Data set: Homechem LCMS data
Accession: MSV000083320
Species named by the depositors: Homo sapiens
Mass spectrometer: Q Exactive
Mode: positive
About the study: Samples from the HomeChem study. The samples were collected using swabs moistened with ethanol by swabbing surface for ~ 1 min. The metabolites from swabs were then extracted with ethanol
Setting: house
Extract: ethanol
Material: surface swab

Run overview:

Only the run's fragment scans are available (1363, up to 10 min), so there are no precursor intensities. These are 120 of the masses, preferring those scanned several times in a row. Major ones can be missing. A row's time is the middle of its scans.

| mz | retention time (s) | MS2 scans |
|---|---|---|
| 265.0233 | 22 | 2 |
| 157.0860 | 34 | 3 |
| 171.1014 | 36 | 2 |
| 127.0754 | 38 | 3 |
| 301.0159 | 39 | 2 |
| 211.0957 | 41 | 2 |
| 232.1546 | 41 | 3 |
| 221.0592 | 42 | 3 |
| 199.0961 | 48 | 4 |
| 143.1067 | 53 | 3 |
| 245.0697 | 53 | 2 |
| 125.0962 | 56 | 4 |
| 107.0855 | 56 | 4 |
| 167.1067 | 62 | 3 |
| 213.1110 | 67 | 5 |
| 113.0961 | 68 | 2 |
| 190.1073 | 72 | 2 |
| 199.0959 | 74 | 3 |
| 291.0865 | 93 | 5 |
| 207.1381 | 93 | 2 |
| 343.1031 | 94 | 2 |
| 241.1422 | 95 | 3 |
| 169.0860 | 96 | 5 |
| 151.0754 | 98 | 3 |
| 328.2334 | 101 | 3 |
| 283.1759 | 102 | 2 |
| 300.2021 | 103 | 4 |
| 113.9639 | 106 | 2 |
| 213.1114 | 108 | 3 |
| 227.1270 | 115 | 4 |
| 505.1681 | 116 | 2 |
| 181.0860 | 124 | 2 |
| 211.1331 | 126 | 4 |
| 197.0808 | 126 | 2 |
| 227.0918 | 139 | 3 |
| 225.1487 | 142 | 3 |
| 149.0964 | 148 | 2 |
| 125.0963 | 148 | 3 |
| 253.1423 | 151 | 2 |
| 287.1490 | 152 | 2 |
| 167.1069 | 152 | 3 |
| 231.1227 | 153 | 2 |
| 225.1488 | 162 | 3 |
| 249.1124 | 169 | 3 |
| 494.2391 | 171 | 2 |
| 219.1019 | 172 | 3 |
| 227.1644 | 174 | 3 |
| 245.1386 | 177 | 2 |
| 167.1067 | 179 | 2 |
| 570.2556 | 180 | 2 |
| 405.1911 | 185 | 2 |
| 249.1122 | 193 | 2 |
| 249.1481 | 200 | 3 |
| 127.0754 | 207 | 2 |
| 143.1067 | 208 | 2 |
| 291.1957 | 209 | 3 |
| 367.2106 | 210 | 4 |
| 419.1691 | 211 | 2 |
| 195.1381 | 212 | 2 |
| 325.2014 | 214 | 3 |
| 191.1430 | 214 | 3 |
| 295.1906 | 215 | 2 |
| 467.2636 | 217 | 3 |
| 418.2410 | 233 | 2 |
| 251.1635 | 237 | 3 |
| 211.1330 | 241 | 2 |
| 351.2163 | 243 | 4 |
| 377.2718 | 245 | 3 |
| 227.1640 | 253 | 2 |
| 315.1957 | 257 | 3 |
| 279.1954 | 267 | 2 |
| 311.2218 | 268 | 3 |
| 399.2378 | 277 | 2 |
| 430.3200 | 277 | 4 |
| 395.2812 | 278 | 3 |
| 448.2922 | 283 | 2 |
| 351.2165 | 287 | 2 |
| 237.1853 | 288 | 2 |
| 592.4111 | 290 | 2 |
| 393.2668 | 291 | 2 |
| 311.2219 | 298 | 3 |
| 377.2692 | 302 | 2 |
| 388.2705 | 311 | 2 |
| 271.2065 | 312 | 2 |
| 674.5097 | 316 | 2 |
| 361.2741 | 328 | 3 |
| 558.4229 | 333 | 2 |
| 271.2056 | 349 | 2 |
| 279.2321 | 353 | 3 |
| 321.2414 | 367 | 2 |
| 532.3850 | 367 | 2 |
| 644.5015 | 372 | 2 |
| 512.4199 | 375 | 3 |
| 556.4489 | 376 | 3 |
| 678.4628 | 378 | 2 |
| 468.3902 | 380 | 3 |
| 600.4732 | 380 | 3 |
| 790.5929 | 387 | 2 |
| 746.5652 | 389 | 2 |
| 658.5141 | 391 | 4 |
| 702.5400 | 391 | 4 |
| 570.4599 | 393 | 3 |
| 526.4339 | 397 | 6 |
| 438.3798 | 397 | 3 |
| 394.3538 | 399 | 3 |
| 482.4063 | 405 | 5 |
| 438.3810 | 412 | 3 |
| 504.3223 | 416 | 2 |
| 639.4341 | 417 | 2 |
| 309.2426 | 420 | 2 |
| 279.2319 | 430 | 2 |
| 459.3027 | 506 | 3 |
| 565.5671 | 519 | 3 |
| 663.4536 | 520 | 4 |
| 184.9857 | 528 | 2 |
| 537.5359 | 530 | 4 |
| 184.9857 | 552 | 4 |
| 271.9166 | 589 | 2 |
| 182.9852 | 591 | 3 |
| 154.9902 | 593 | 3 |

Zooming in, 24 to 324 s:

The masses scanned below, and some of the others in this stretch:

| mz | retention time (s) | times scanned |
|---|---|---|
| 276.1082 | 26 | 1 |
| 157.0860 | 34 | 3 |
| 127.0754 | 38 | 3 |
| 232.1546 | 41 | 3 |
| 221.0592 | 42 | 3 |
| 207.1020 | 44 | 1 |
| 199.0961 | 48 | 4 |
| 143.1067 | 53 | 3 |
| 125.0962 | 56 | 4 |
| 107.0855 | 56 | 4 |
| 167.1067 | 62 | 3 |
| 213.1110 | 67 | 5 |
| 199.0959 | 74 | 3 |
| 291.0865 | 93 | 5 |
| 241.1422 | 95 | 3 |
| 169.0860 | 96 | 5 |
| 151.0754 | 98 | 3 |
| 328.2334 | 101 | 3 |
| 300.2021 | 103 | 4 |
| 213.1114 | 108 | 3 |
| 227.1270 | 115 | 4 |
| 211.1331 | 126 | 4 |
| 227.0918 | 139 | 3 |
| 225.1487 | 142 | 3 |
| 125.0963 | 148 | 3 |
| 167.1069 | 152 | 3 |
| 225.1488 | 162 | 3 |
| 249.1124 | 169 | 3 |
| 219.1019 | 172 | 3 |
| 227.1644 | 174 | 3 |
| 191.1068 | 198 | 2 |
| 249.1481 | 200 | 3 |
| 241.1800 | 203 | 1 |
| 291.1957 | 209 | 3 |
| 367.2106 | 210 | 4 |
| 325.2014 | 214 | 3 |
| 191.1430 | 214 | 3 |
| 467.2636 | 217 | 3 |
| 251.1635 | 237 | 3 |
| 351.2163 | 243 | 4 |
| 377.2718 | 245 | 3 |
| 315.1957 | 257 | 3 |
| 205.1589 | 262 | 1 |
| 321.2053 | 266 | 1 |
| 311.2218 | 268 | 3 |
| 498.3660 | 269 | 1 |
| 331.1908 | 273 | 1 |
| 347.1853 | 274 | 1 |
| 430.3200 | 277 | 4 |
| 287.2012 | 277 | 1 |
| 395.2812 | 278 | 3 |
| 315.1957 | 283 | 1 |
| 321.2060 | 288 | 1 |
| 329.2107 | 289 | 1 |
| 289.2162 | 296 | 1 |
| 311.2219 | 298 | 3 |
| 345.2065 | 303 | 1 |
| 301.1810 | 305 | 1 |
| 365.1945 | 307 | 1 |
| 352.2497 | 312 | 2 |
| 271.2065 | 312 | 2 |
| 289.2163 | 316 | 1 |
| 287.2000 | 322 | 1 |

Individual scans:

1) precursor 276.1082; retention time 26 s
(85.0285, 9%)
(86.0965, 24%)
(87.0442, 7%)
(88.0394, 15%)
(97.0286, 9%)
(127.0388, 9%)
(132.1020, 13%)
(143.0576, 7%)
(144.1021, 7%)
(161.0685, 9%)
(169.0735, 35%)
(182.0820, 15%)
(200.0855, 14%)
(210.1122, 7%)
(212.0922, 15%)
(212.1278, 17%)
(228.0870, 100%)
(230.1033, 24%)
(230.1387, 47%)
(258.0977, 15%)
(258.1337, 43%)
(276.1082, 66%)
Ion C11H18NO7+, likely [M+H]+ of C11H17NO7; structure open.
Candidates for C11H17NO7 [M+H]+, with the chance of each: COC1=C(NC(CO)C(=O)O)CC(O)(CO)CC1=O (in silico): 0.08 | CC(O)=NC1C2OCC(O2)C(O)C1OC(C)C(=O)O: 0.03 | other: 0.89
Fragment ions: 276.1082 = C11H18NO7+ (precursor) | 258.0977 = C11H16NO6+ (loss of H2O) | 230.1033 = C10H16NO5+ (loss of CH2O2) | 228.0870 = C10H14NO5+ (loss of CH4O2) | 212.0922 = C10H14NO4+ (loss of CH2O2 + H2O) | 182.0820 = C9H12NO3+ (loss of C2H6O4) | 169.0735 = C8H11NO3+• | 144.1021 = C7H14NO2+ (loss of C4H4O5) | 132.1020 = C6H14NO2+ (loss of C5H4O5) | 127.0388 = C6H7O3+ (loss of C5H11NO4) | 97.0286 = C5H5O2+ (loss of C6H13NO5) | 88.0394 = C3H6NO2+ (loss of C8H12O5) | 87.0442 = C4H7O2+ (loss of C7H11NO5) | 86.0965 = C5H12N+ (loss of C6H6O7) | 85.0285 = C4H5O2+ (loss of C7H13NO5)

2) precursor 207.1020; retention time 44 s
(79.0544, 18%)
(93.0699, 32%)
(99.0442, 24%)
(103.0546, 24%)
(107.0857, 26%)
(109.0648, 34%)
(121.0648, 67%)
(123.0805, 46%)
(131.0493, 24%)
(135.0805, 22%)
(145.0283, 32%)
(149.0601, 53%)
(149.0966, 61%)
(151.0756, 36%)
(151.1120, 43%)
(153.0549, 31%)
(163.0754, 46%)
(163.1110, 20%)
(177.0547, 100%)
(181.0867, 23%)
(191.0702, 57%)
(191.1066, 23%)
Ion formula probably C12H15O3+.
Fragment ions: 191.0702 = C11H11O3+ (loss of CH4) | 181.0867 = C10H13O3+ (loss of C2H2) | 177.0547 = C10H9O3+ (loss of C2H6) | 163.1110 = C11H15O+ (loss of CO2) | 163.0754 = C10H11O2+ (loss of C2H4O) | 153.0549 = C8H9O3+ (loss of C4H6) | 151.1120 = C10H15O+ (loss of C2O2) | 151.0756 = C9H11O2+ (loss of C3H4O) | 149.0966 = C10H13O+ (loss of C2H2O2) | 149.0601 = C9H9O2+ (loss of C3H6O) | 145.0283 = C9H5O2+ | 135.0805 = C9H11O+ (loss of C3H4O2) | 131.0493 = C9H7O+ (loss of C3H8O2) | 123.0805 = C8H11O+ (loss of C4H4O2) | 121.0648 = C8H9O+ (loss of C4H6O2) | 109.0648 = C7H9O+ (loss of C5H6O2) | 107.0857 = C8H11+ (loss of C4H4O3) | 103.0546 = C8H7+ (loss of C4H8O3) | 99.0442 = C5H7O2+ (loss of C7H8O) | 93.0699 = C7H9+ (loss of C5H6O3) | 79.0544 = C6H7+ (loss of C6H8O3)

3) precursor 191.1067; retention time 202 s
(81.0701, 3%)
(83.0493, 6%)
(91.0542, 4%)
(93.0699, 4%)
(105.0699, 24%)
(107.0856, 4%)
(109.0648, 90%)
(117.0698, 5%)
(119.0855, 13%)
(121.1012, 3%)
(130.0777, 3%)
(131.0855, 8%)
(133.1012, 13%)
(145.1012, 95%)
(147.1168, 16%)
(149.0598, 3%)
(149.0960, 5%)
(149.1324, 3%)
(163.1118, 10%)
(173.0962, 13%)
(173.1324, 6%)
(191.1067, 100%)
Composition C12H15O2+; not identified further.
Fragment ions: 191.1067 = C12H15O2+ (precursor) | 173.0962 = C12H13O+ (loss of H2O) | 163.1118 = C11H15O+ (loss of CO) | 149.0960 = C10H13O+ (loss of C2H2O) | 147.1168 = C11H15+ (loss of CO2) | 145.1012 = C11H13+ (loss of CH2O2) | 133.1012 = C10H13+ (loss of C2H2O2) | 131.0855 = C10H11+ (loss of C2H4O2) | 119.0855 = C9H11+ (loss of C3H4O2) | 117.0698 = C9H9+ (loss of C3H6O2) | 109.0648 = C7H9O+ (loss of C5H6O) | 107.0856 = C8H11+ (loss of C4H4O2) | 105.0699 = C8H9+ (loss of C4H6O2) | 91.0542 = C7H7+ (loss of C5H8O2) | 83.0493 = C5H7O+ (loss of C7H8O)

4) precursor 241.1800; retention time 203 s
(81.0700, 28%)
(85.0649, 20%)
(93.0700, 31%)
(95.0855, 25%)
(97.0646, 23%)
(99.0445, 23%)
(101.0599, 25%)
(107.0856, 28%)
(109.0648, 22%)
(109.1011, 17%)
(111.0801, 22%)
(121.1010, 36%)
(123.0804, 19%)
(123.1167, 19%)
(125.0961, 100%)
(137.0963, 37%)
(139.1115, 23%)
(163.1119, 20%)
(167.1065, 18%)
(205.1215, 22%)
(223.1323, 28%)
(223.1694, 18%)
Ion C14H25O3+, likely [M+H]+ of C14H24O3; structure open.
Candidates for C14H24O3 [M+H]+, with the chance of each: CC(=CCO)CCC=C(C)C1OC(C)C(C)O1: 0.07 | CCC(O)C=C=C1C(C)(C)CC(O)CC1(C)O: 0.04 | 3,7-dimethyl-8-(oxolan-2-yloxy)octa-2,6-dien-1-ol, CC(=CCO)CCC=C(C)COC1CCCO1: 0.04 | other: 0.85
Fragment ions: 223.1694 = C14H23O2+ (loss of H2O) | 167.1065 = C10H15O2+ (loss of C4H10O) | 163.1119 = C11H15O+ | 139.1115 = C9H15O+ (loss of C5H10O2) | 137.0963 = C9H13O+ (loss of C5H12O2) | 125.0961 = C8H13O+ (loss of C6H12O2) | 123.1167 = C9H15+ (loss of C5H10O3) | 123.0804 = C8H11O+ (loss of C6H14O2) | 121.1010 = C9H13+ (loss of C5H12O3) | 111.0801 = C7H11O+ (loss of C7H14O2) | 109.1011 = C8H13+ (loss of C6H12O3) | 109.0648 = C7H9O+ (loss of C7H16O2) | 107.0856 = C8H11+ (loss of C6H14O3) | 101.0599 = C5H9O2+ (loss of C9H16O) | 99.0445 = C5H7O2+ (loss of C9H18O) | 97.0646 = C6H9O+ (loss of C8H16O2) | 95.0855 = C7H11+ (loss of C7H14O3) | 93.0700 = C7H9+ (loss of C7H16O3) | 85.0649 = C5H9O+ (loss of C9H16O2) | 81.0700 = C6H9+ (loss of C8H16O3)

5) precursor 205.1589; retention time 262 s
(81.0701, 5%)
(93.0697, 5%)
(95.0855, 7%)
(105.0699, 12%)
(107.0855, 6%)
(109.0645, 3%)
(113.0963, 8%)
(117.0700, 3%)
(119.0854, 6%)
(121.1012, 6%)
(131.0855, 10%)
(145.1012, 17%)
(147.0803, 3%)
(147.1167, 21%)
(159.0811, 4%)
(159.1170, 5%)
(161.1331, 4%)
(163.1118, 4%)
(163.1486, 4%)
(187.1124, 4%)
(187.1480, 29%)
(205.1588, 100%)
Composition C14H21O+; not identified further.
Fragment ions: 205.1588 = C14H21O+ (precursor) | 187.1480 = C14H19+ (loss of H2O) | 163.1486 = C12H19+ (loss of C2H2O) | 163.1118 = C11H15O+ (loss of C3H6) | 161.1331 = C12H17+ (loss of C2H4O) | 159.1170 = C12H15+ (loss of C2H6O) | 147.1167 = C11H15+ (loss of C3H6O) | 147.0803 = C10H11O+ (loss of C4H10) | 145.1012 = C11H13+ (loss of C3H8O) | 131.0855 = C10H11+ (loss of C4H10O) | 121.1012 = C9H13+ (loss of C5H8O) | 119.0854 = C9H11+ (loss of C5H10O) | 117.0700 = C9H9+ (loss of C5H12O) | 113.0963 = C7H13O+ (loss of C7H8) | 109.0645 = C7H9O+ (loss of C7H12) | 107.0855 = C8H11+ (loss of C6H10O) | 105.0699 = C8H9+ (loss of C6H12O) | 95.0855 = C7H11+ (loss of C7H10O) | 93.0697 = C7H9+ (loss of C7H12O) | 81.0701 = C6H9+ (loss of C8H12O)

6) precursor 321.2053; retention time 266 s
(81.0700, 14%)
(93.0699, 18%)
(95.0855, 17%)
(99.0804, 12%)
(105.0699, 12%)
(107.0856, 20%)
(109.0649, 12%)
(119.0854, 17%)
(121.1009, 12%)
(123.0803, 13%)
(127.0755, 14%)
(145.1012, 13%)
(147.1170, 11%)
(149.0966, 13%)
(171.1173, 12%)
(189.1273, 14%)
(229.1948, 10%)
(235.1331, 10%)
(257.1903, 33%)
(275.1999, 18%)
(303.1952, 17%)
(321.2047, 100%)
Ion C19H29O4+, likely [M+H]+ of C19H28O4; structure open.
Fragment ions: 321.2047 = C19H29O4+ (precursor) | 303.1952 = C19H27O3+ (loss of H2O) | 275.1999 = C18H27O2+ (loss of CH2O2) | 257.1903 = C18H25O+ (loss of CH2O2 + H2O) | 235.1331 = C14H19O3+ (loss of C5H10O) | 229.1948 = C17H25+ (loss of C2H4O4) | 189.1273 = C13H17O+ (loss of C6H12O3) | 171.1173 = C13H15+ (loss of C6H14O4) | 149.0966 = C10H13O+ (loss of C9H16O3) | 147.1170 = C11H15+ (loss of C8H14O4) | 145.1012 = C11H13+ (loss of C8H16O4) | 127.0755 = C7H11O2+ (loss of C12H18O2) | 123.0803 = C8H11O+ (loss of C11H18O3) | 121.1009 = C9H13+ | 119.0854 = C9H11+ | 109.0649 = C7H9O+ | 107.0856 = C8H11+ | 105.0699 = C8H9+ | 99.0804 = C6H11O+ | 95.0855 = C7H11+ | 93.0699 = C7H9+ | 81.0700 = C6H9+

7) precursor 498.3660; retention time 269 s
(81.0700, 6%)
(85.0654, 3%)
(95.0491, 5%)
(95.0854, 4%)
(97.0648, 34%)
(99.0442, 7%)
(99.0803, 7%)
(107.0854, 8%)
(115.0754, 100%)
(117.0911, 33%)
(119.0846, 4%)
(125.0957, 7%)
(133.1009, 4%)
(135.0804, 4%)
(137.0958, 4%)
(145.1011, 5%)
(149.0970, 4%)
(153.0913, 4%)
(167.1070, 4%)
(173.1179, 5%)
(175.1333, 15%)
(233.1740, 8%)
Ion C24H52NO9+, likely [M+NH4]+ of C24H48O9; structure open.
Fragment ions: 233.1740 = C12H25O4+ | 175.1333 = C9H19O3+ | 173.1179 = C9H17O3+ | 167.1070 = C10H15O2+ | 149.0970 = C10H13O+ | 145.1011 = C11H13+ | 137.0958 = C9H13O+ | 125.0957 = C8H13O+ | 119.0846 = C9H11+ | 117.0911 = C6H13O2+ | 115.0754 = C6H11O2+ | 107.0854 = C8H11+ | 99.0803 = C6H11O+ | 99.0442 = C5H7O2+ | 97.0648 = C6H9O+ | 95.0854 = C7H11+ | 95.0491 = C6H7O+ | 81.0700 = C6H9+

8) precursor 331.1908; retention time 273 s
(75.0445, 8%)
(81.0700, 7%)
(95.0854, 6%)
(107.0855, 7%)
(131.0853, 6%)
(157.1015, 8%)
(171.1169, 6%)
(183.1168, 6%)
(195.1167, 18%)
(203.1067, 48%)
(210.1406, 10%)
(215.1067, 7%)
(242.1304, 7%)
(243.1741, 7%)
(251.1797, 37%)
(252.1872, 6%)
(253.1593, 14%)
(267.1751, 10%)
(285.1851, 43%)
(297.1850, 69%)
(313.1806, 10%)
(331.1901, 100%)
Composition C20H27O4+; not identified further.
Fragment ions: 331.1901 = C20H27O4+ (precursor) | 313.1806 = C20H25O3+ (loss of H2O) | 285.1851 = C19H25O2+ (loss of CH2O2) | 267.1751 = C19H23O+ (loss of CH2O2 + H2O) | 253.1593 = C18H21O+ (loss of C2H6O3) | 251.1797 = C19H23+ (loss of CH4O4) | 243.1741 = C17H23O+ (loss of C3H4O3) | 215.1067 = C14H15O2+ (loss of C6H12O2) | 210.1406 = C16H18+• | 203.1067 = C13H15O2+ (loss of C7H12O2) | 195.1167 = C15H15+ (loss of C5H12O4) | 183.1168 = C14H15+ (loss of C6H12O4) | 171.1169 = C13H15+ (loss of C7H12O4) | 157.1015 = C12H13+ (loss of C8H14O4) | 131.0853 = C10H11+ | 107.0855 = C8H11+ | 95.0854 = C7H11+ | 81.0700 = C6H9+ | 75.0445 = C3H7O2+

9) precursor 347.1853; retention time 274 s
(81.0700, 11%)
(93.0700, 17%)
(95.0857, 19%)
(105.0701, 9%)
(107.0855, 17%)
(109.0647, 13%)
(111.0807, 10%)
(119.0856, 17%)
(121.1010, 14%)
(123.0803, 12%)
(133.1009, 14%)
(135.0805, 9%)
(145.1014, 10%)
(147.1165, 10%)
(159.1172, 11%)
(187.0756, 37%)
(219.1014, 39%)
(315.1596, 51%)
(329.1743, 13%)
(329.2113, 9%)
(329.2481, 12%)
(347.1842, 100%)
Composition C20H27O5+; not identified further.
Fragment ions: 347.1842 = C20H27O5+ (precursor) | 329.1743 = C20H25O4+ (loss of H2O) | 315.1596 = C19H23O4+ (loss of CH4O) | 219.1014 = C13H15O3+ (loss of C7H12O2) | 187.0756 = C12H11O2+ (loss of C8H16O3) | 159.1172 = C12H15+ (loss of C8H12O5) | 147.1165 = C11H15+ | 145.1014 = C11H13+ | 135.0805 = C9H11O+ | 133.1009 = C10H13+ | 123.0803 = C8H11O+ | 121.1010 = C9H13+ | 119.0856 = C9H11+ | 111.0807 = C7H11O+ | 109.0647 = C7H9O+ | 107.0855 = C8H11+ | 105.0701 = C8H9+ | 95.0857 = C7H11+ | 93.0700 = C7H9+ | 81.0700 = C6H9+

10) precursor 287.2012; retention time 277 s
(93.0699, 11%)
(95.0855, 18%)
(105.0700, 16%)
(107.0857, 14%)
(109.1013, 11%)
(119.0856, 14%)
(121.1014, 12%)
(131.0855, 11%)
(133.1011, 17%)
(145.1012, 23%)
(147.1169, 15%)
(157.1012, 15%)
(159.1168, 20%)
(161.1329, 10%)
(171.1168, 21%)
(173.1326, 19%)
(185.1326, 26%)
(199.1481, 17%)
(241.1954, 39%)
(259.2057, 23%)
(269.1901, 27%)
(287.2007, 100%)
Composition C19H27O2+; not identified further.
Fragment ions: 287.2007 = C19H27O2+ (precursor) | 269.1901 = C19H25O+ (loss of H2O) | 259.2057 = C18H27O+ (loss of CO) | 241.1954 = C18H25+ (loss of CH2O2) | 199.1481 = C15H19+ (loss of C4H8O2) | 185.1326 = C14H17+ (loss of C5H10O2) | 173.1326 = C13H17+ (loss of C6H10O2) | 171.1168 = C13H15+ (loss of C6H12O2) | 161.1329 = C12H17+ (loss of C7H10O2) | 159.1168 = C12H15+ (loss of C7H12O2) | 157.1012 = C12H13+ (loss of C7H14O2) | 147.1169 = C11H15+ (loss of C8H12O2) | 145.1012 = C11H13+ (loss of C8H14O2) | 133.1011 = C10H13+ (loss of C9H14O2) | 131.0855 = C10H11+ (loss of C9H16O2) | 121.1014 = C9H13+ (loss of C10H14O2) | 119.0856 = C9H11+ (loss of C10H16O2) | 109.1013 = C8H13+ (loss of C11H14O2) | 107.0857 = C8H11+ (loss of C11H16O2) | 105.0700 = C8H9+ (loss of C11H18O2) | 95.0855 = C7H11+ (loss of C12H16O2) | 93.0699 = C7H9+ (loss of C12H18O2)

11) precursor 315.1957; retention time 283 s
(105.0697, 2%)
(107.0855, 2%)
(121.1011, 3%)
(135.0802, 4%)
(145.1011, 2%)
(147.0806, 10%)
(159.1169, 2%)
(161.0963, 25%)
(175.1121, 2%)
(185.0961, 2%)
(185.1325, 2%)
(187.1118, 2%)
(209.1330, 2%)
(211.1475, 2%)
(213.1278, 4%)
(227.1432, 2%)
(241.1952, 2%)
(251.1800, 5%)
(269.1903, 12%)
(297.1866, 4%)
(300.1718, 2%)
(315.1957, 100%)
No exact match. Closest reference: 7-hydroxy-1,4a-dimethyl-9-oxo-7-propan-2-yl-2,3,4,4b,5,6,10,10a-octahydrophenanthrene-1-carboxylic acid, CC(C)C1(O)C=C2C(=O)CC3C(C)(C(=O)O)CCCC3(C)C2CC1 ([M+H-H2O]+ 317.2111), shifted by -2.0157 (-H2). 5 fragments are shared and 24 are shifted. That gives C20H27O3+. Treat the relationship as a lead only.
Fragment ions: 315.1957 = C20H27O3+ (precursor) | 269.1903 = C19H25O+ (loss of CH2O2) | 251.1800 = C19H23+ (loss of CH2O2 + H2O) | 241.1952 = C18H25+ (loss of C2H2O3) | 227.1432 = C16H19O+ (loss of C4H8O2) | 213.1278 = C15H17O+ (loss of C5H10O2) | 211.1475 = C16H19+ (loss of C4H8O3) | 209.1330 = C16H17+ (loss of C4H10O3) | 187.1118 = C13H15O+ (loss of C7H12O2) | 185.1325 = C14H17+ (loss of C6H10O3) | 175.1121 = C12H15O+ (loss of C8H12O2) | 161.0963 = C11H13O+ (loss of C9H14O2) | 159.1169 = C12H15+ (loss of C8H12O3) | 147.0806 = C10H11O+ (loss of C10H16O2) | 145.1011 = C11H13+ (loss of C9H14O3) | 121.1011 = C9H13+ (loss of C11H14O3) | 107.0855 = C8H11+ | 105.0697 = C8H9+

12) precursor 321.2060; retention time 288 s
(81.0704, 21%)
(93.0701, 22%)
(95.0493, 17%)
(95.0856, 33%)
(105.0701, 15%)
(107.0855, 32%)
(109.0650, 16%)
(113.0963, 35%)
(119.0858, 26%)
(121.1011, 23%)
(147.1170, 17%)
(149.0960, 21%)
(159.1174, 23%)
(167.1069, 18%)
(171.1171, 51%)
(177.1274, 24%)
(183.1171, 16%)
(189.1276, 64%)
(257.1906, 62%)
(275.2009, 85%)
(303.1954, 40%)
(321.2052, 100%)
Ion C19H29O4+, likely [M+H]+ of C19H28O4; structure open.
Fragment ions: 321.2052 = C19H29O4+ (precursor) | 303.1954 = C19H27O3+ (loss of H2O) | 275.2009 = C18H27O2+ (loss of CH2O2) | 257.1906 = C18H25O+ (loss of CH2O2 + H2O) | 189.1276 = C13H17O+ (loss of C6H12O3) | 177.1274 = C12H17O+ (loss of C7H12O3) | 171.1171 = C13H15+ (loss of C6H14O4) | 167.1069 = C10H15O2+ (loss of C9H14O2) | 159.1174 = C12H15+ (loss of C7H14O4) | 149.0960 = C10H13O+ (loss of C9H16O3) | 147.1170 = C11H15+ (loss of C8H14O4) | 121.1011 = C9H13+ | 119.0858 = C9H11+ | 113.0963 = C7H13O+ | 109.0650 = C7H9O+ | 107.0855 = C8H11+ | 105.0701 = C8H9+ | 95.0856 = C7H11+ | 95.0493 = C6H7O+ | 93.0701 = C7H9+ | 81.0704 = C6H9+

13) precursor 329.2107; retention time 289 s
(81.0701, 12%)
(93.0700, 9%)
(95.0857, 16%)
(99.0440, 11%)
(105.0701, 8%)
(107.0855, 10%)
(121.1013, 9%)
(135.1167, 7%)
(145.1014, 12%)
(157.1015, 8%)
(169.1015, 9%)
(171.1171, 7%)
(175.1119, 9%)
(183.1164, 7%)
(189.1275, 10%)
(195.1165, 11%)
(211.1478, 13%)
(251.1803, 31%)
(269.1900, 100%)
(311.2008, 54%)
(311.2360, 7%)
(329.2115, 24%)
Ion C21H29O3+, likely [M+H]+ of C21H28O3; structure open.
Fragment ions: 329.2115 = C21H29O3+ (precursor) | 311.2008 = C21H27O2+ (loss of H2O) | 269.1900 = C19H25O+ (loss of C2H4O2) | 251.1803 = C19H23+ (loss of C2H6O3) | 211.1478 = C16H19+ (loss of C5H10O3) | 195.1165 = C15H15+ (loss of C6H14O3) | 189.1275 = C13H17O+ (loss of C8H12O2) | 183.1164 = C14H15+ (loss of C7H14O3) | 175.1119 = C12H15O+ (loss of C9H14O2) | 171.1171 = C13H15+ (loss of C8H14O3) | 169.1015 = C13H13+ (loss of C8H16O3) | 157.1015 = C12H13+ (loss of C9H16O3) | 145.1014 = C11H13+ (loss of C10H16O3) | 135.1167 = C10H15+ (loss of C11H14O3) | 121.1013 = C9H13+ | 107.0855 = C8H11+ | 105.0701 = C8H9+ | 99.0440 = C5H7O2+ | 95.0857 = C7H11+ | 93.0700 = C7H9+ | 81.0701 = C6H9+

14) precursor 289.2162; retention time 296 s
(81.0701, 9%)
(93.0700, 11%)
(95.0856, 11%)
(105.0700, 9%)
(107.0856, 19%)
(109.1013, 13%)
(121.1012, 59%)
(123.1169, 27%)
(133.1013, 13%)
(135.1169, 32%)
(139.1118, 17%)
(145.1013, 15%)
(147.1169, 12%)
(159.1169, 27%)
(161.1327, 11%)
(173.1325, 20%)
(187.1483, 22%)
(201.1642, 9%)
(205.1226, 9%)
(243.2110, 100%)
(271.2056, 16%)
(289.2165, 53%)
Composition C19H29O2+; not identified further. Class: Prenol lipids.
Fragment ions: 289.2165 = C19H29O2+ (precursor) | 271.2056 = C19H27O+ (loss of H2O) | 243.2110 = C18H27+ (loss of CH2O2) | 205.1226 = C13H17O2+ (loss of C6H12) | 201.1642 = C15H21+ (loss of C4H8O2) | 187.1483 = C14H19+ (loss of C5H10O2) | 173.1325 = C13H17+ (loss of C6H12O2) | 161.1327 = C12H17+ (loss of C7H12O2) | 159.1169 = C12H15+ (loss of C7H14O2) | 147.1169 = C11H15+ (loss of C8H14O2) | 145.1013 = C11H13+ (loss of C8H16O2) | 139.1118 = C9H15O+ (loss of C10H14O) | 135.1169 = C10H15+ (loss of C9H14O2) | 133.1013 = C10H13+ (loss of C9H16O2) | 123.1169 = C9H15+ (loss of C10H14O2) | 121.1012 = C9H13+ (loss of C10H16O2) | 109.1013 = C8H13+ (loss of C11H16O2) | 107.0856 = C8H11+ (loss of C11H18O2) | 105.0700 = C8H9+ (loss of C11H20O2) | 95.0856 = C7H11+ (loss of C12H18O2) | 93.0700 = C7H9+ (loss of C12H20O2) | 81.0701 = C6H9+

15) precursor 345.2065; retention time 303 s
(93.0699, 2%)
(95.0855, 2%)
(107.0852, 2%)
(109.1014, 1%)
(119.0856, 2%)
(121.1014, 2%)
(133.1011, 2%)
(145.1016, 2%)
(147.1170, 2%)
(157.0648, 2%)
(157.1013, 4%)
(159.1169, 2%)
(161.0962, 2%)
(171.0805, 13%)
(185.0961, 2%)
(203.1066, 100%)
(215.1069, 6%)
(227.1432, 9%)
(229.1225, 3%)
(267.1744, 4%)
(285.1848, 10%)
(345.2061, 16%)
Composition C21H29O4+; not identified further. Class: Prenol lipids.
Fragment ions: 345.2061 = C21H29O4+ (precursor) | 285.1848 = C19H25O2+ (loss of C2H4O2) | 227.1432 = C16H19O+ (loss of C5H10O3) | 215.1069 = C14H15O2+ (loss of C7H14O2) | 203.1066 = C13H15O2+ (loss of C8H14O2) | 171.0805 = C12H11O+ (loss of C9H18O3) | 157.1013 = C12H13+ (loss of C9H16O4)

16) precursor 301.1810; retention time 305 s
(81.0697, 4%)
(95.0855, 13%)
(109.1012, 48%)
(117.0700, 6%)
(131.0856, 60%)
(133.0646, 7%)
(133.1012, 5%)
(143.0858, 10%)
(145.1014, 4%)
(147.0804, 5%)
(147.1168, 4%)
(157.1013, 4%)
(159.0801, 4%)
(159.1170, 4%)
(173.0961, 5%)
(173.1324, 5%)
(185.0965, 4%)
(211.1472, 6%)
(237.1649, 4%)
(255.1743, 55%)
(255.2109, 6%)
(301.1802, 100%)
Ion C19H25O3+, likely [M+H]+ of C19H24O3; structure open. Class: Prenol lipids.
Candidates for C19H24O3 [M+H]+, with the chance of each: Angustanoic acid G, CC(=O)c1ccc2c(c1)CCC1C(C)(C(=O)O)CCCC21C: 0.49 | other: 0.51
Fragment ions: 301.1802 = C19H25O3+ (precursor) | 255.1743 = C18H23O+ (loss of CH2O2) | 237.1649 = C18H21+ (loss of CH2O2 + H2O) | 185.0965 = C13H13O+ (loss of C6H12O2) | 173.1324 = C13H17+ (loss of C6H8O3) | 173.0961 = C12H13O+ (loss of C7H12O2) | 159.1170 = C12H15+ (loss of C7H10O3) | 159.0801 = C11H11O+ (loss of C8H14O2) | 157.1013 = C12H13+ (loss of C7H12O3) | 147.1168 = C11H15+ (loss of C8H10O3) | 147.0804 = C10H11O+ (loss of C9H14O2) | 145.1014 = C11H13+ (loss of C8H12O3) | 143.0858 = C11H11+ (loss of C8H14O3) | 133.1012 = C10H13+ (loss of C9H12O3) | 133.0646 = C9H9O+ (loss of C10H16O2) | 131.0856 = C10H11+ (loss of C9H14O3) | 117.0700 = C9H9+ (loss of C10H16O3) | 109.1012 = C8H13+ (loss of C11H12O3) | 95.0855 = C7H11+ | 81.0697 = C6H9+

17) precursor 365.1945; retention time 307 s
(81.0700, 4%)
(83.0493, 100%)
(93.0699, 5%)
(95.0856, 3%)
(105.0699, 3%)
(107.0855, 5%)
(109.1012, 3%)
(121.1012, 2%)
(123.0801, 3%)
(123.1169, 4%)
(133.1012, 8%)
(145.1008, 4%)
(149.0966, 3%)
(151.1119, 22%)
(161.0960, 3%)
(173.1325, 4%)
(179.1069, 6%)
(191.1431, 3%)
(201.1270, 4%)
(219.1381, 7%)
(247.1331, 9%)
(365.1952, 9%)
Formula only (level 4): C20H28O6, [M+H]+.
Fragment ions: 365.1952 = C20H29O6+ (precursor) | 247.1331 = C15H19O3+ (loss of C5H10O3) | 219.1381 = C14H19O2+ (loss of C6H10O4) | 201.1270 = C14H17O+ (loss of C6H12O5) | 179.1069 = C11H15O2+ (loss of C9H14O4) | 151.1119 = C10H15O+ | 133.1012 = C10H13+ | 123.1169 = C9H15+ | 107.0855 = C8H11+ | 93.0699 = C7H9+ | 83.0493 = C5H7O+

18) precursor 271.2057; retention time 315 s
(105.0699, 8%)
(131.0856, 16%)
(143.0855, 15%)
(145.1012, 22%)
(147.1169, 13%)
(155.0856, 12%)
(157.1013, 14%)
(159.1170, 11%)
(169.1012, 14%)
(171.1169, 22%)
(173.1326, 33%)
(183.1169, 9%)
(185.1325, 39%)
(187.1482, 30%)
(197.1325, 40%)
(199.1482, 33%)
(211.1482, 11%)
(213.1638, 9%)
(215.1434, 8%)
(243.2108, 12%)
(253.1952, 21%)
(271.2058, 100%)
Composition C19H27O+; not identified further.
Fragment ions: 271.2058 = C19H27O+ (precursor) | 253.1952 = C19H25+ (loss of H2O) | 243.2108 = C18H27+ (loss of CO) | 215.1434 = C15H19O+ (loss of C4H8) | 213.1638 = C16H21+ (loss of C3H6O) | 211.1482 = C16H19+ (loss of C3H8O) | 199.1482 = C15H19+ (loss of C4H8O) | 197.1325 = C15H17+ (loss of C4H10O) | 187.1482 = C14H19+ (loss of C5H8O) | 185.1325 = C14H17+ (loss of C5H10O) | 183.1169 = C14H15+ (loss of C5H12O) | 173.1326 = C13H17+ (loss of C6H10O) | 171.1169 = C13H15+ (loss of C6H12O) | 169.1012 = C13H13+ (loss of C6H14O) | 159.1170 = C12H15+ (loss of C7H12O) | 157.1013 = C12H13+ (loss of C7H14O) | 155.0856 = C12H11+ (loss of C7H16O) | 147.1169 = C11H15+ (loss of C8H12O) | 145.1012 = C11H13+ (loss of C8H14O) | 143.0855 = C11H11+ (loss of C8H16O) | 131.0856 = C10H11+ (loss of C9H16O) | 105.0699 = C8H9+ (loss of C11H18O)

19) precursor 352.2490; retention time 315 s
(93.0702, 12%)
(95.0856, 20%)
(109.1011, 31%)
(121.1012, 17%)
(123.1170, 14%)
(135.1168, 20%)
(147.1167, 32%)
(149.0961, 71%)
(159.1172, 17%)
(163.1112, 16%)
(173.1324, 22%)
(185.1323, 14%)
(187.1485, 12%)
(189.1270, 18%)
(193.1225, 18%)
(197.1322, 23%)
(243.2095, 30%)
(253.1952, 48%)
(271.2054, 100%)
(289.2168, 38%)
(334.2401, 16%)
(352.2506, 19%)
Composition C20H34NO4+; not identified further. Class: Prenol lipids.
Fragment ions: 352.2506 = C20H34NO4+ (precursor) | 289.2168 = C19H29O2+ (loss of CH5NO2) | 271.2054 = C19H27O+ | 253.1952 = C19H25+ | 193.1225 = C12H17O2+ (loss of C8H17NO2) | 189.1270 = C13H17O+ (loss of C7H17NO3) | 187.1485 = C14H19+ (loss of C6H15NO4) | 185.1323 = C14H17+ | 173.1324 = C13H17+ (loss of C7H17NO4) | 163.1112 = C11H15O+ (loss of C9H19NO3) | 159.1172 = C12H15+ (loss of C8H19NO4) | 149.0961 = C10H13O+ | 147.1167 = C11H15+ | 135.1168 = C10H15+ | 123.1170 = C9H15+ | 121.1012 = C9H13+ | 109.1011 = C8H13+ | 95.0856 = C7H11+ | 93.0702 = C7H9+

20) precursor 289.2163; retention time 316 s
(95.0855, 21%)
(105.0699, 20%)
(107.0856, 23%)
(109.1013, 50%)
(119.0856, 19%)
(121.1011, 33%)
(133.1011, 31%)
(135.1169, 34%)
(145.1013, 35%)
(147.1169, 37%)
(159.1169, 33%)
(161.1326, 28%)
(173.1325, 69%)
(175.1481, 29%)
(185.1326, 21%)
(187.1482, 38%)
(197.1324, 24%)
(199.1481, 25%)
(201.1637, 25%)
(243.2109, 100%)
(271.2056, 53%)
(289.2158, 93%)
Composition C19H29O2+; not identified further. Class: Prenol lipids.
Fragment ions: 289.2158 = C19H29O2+ (precursor) | 271.2056 = C19H27O+ (loss of H2O) | 243.2109 = C18H27+ (loss of CH2O2) | 201.1637 = C15H21+ (loss of C4H8O2) | 199.1481 = C15H19+ (loss of C4H10O2) | 187.1482 = C14H19+ (loss of C5H10O2) | 185.1326 = C14H17+ (loss of C5H12O2) | 175.1481 = C13H19+ (loss of C6H10O2) | 173.1325 = C13H17+ (loss of C6H12O2) | 161.1326 = C12H17+ (loss of C7H12O2) | 159.1169 = C12H15+ (loss of C7H14O2) | 147.1169 = C11H15+ (loss of C8H14O2) | 145.1013 = C11H13+ (loss of C8H16O2) | 135.1169 = C10H15+ (loss of C9H14O2) | 133.1011 = C10H13+ (loss of C9H16O2) | 121.1011 = C9H13+ (loss of C10H16O2) | 119.0856 = C9H11+ (loss of C10H18O2) | 109.1013 = C8H13+ (loss of C11H16O2) | 107.0856 = C8H11+ (loss of C11H18O2) | 105.0699 = C8H9+ (loss of C11H20O2) | 95.0855 = C7H11+ (loss of C12H18O2)

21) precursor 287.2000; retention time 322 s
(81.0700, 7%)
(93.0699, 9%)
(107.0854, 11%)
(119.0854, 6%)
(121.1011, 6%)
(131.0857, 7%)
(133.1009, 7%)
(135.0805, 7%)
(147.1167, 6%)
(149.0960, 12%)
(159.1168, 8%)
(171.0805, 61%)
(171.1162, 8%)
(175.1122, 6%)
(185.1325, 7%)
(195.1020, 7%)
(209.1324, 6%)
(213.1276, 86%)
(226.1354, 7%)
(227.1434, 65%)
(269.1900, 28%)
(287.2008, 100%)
Ion C19H27O2+, likely [M+H]+ of C19H26O2; structure open.
Candidates for C19H26O2 [M+H]+, with the chance of each: 19-Nor-4-hydroxyabieta-8,11,13-trien-7-one, CC(C)c1ccc2c(c1)C(=O)CC1C(C)(O)CCCC21C: 0.16 | other: 0.84
Fragment ions: 287.2008 = C19H27O2+ (precursor) | 269.1900 = C19H25O+ (loss of H2O) | 227.1434 = C16H19O+ (loss of C3H8O) | 213.1276 = C15H17O+ (loss of C4H10O) | 209.1324 = C16H17+ | 185.1325 = C14H17+ (loss of C5H10O2) | 175.1122 = C12H15O+ (loss of C7H12O) | 171.1162 = C13H15+ (loss of C6H12O2) | 171.0805 = C12H11O+ (loss of C7H16O) | 159.1168 = C12H15+ (loss of C7H12O2) | 149.0960 = C10H13O+ (loss of C9H14O) | 147.1167 = C11H15+ (loss of C8H12O2) | 135.0805 = C9H11O+ (loss of C10H16O) | 133.1009 = C10H13+ (loss of C9H14O2) | 131.0857 = C10H11+ (loss of C9H16O2) | 121.1011 = C9H13+ (loss of C10H14O2) | 119.0854 = C9H11+ (loss of C10H16O2) | 107.0854 = C8H11+ (loss of C11H16O2) | 93.0699 = C7H9+ (loss of C12H18O2) | 81.0700 = C6H9+

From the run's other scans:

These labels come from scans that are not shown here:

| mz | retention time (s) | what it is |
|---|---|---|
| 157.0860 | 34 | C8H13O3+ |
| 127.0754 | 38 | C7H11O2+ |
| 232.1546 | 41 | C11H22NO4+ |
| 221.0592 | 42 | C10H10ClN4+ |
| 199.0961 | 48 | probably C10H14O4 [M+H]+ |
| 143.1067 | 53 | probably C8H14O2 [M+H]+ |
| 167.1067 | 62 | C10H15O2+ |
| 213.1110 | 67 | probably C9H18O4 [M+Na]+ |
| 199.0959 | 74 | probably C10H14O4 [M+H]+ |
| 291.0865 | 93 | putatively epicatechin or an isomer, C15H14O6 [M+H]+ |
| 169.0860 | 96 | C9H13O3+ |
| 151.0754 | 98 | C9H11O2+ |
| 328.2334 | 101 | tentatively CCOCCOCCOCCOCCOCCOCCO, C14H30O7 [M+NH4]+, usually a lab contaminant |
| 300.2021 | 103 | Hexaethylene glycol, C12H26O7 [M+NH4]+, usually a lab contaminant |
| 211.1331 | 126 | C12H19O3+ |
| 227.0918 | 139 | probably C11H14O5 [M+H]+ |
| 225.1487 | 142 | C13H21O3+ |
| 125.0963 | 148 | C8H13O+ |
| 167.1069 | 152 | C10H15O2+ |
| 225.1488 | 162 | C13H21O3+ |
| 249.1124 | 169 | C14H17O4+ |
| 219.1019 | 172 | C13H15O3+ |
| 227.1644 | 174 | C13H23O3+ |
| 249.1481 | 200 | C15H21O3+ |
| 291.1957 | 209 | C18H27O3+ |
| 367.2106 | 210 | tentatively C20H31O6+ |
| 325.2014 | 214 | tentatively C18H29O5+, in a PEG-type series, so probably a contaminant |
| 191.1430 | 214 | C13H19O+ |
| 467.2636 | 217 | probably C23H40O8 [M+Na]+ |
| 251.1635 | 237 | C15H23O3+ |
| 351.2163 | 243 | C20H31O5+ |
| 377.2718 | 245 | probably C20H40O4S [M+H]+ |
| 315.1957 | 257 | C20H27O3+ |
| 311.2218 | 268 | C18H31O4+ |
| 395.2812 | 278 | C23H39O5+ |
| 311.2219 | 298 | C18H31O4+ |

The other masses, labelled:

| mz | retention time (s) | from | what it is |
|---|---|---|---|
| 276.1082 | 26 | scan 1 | probably C11H17NO7 [M+H]+ |
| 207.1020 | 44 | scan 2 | tentatively C12H15O3+ |
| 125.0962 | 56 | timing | probably [M+H-H2O]+ of the molecule that gives 143.1067 (C8H14O2) |
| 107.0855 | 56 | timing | probably [M+H-2H2O]+ of the molecule that gives 143.1067 (C8H14O2) |
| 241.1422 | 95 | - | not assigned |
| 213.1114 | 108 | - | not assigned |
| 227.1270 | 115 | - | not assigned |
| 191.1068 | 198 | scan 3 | C12H15O2+ |
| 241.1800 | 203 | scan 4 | probably C14H24O3 [M+H]+ |
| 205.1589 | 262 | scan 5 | C14H21O+ |
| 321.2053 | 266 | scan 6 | probably C19H28O4 [M+H]+ |
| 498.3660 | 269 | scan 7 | probably C24H48O9 [M+NH4]+ |
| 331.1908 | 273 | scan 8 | C20H27O4+ |
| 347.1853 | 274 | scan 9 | C20H27O5+ |
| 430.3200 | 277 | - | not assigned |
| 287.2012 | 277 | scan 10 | C19H27O2+ |
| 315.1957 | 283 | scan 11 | C20H27O3+ |
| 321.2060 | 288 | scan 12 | probably C19H28O4 [M+H]+ |
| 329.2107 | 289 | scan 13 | probably C21H28O3 [M+H]+ |
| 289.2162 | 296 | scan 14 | C19H29O2+ |
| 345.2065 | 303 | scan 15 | C21H29O4+ |
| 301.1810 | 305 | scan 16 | probably C19H24O3 [M+H]+ |
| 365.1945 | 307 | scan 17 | probably C20H28O6 [M+H]+ |
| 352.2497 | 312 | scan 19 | C20H34NO4+ |
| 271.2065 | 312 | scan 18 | C19H27O+ |
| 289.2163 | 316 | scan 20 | C19H29O2+ |
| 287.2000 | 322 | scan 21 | probably C19H26O2 [M+H]+ |

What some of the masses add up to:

- At 53 s, 3 masses probably come from one molecule, C8H14O2: 143.1067 [M+H]+, 125.0962 [M+H-H2O]+ and 107.0855 [M+H-2H2O]+.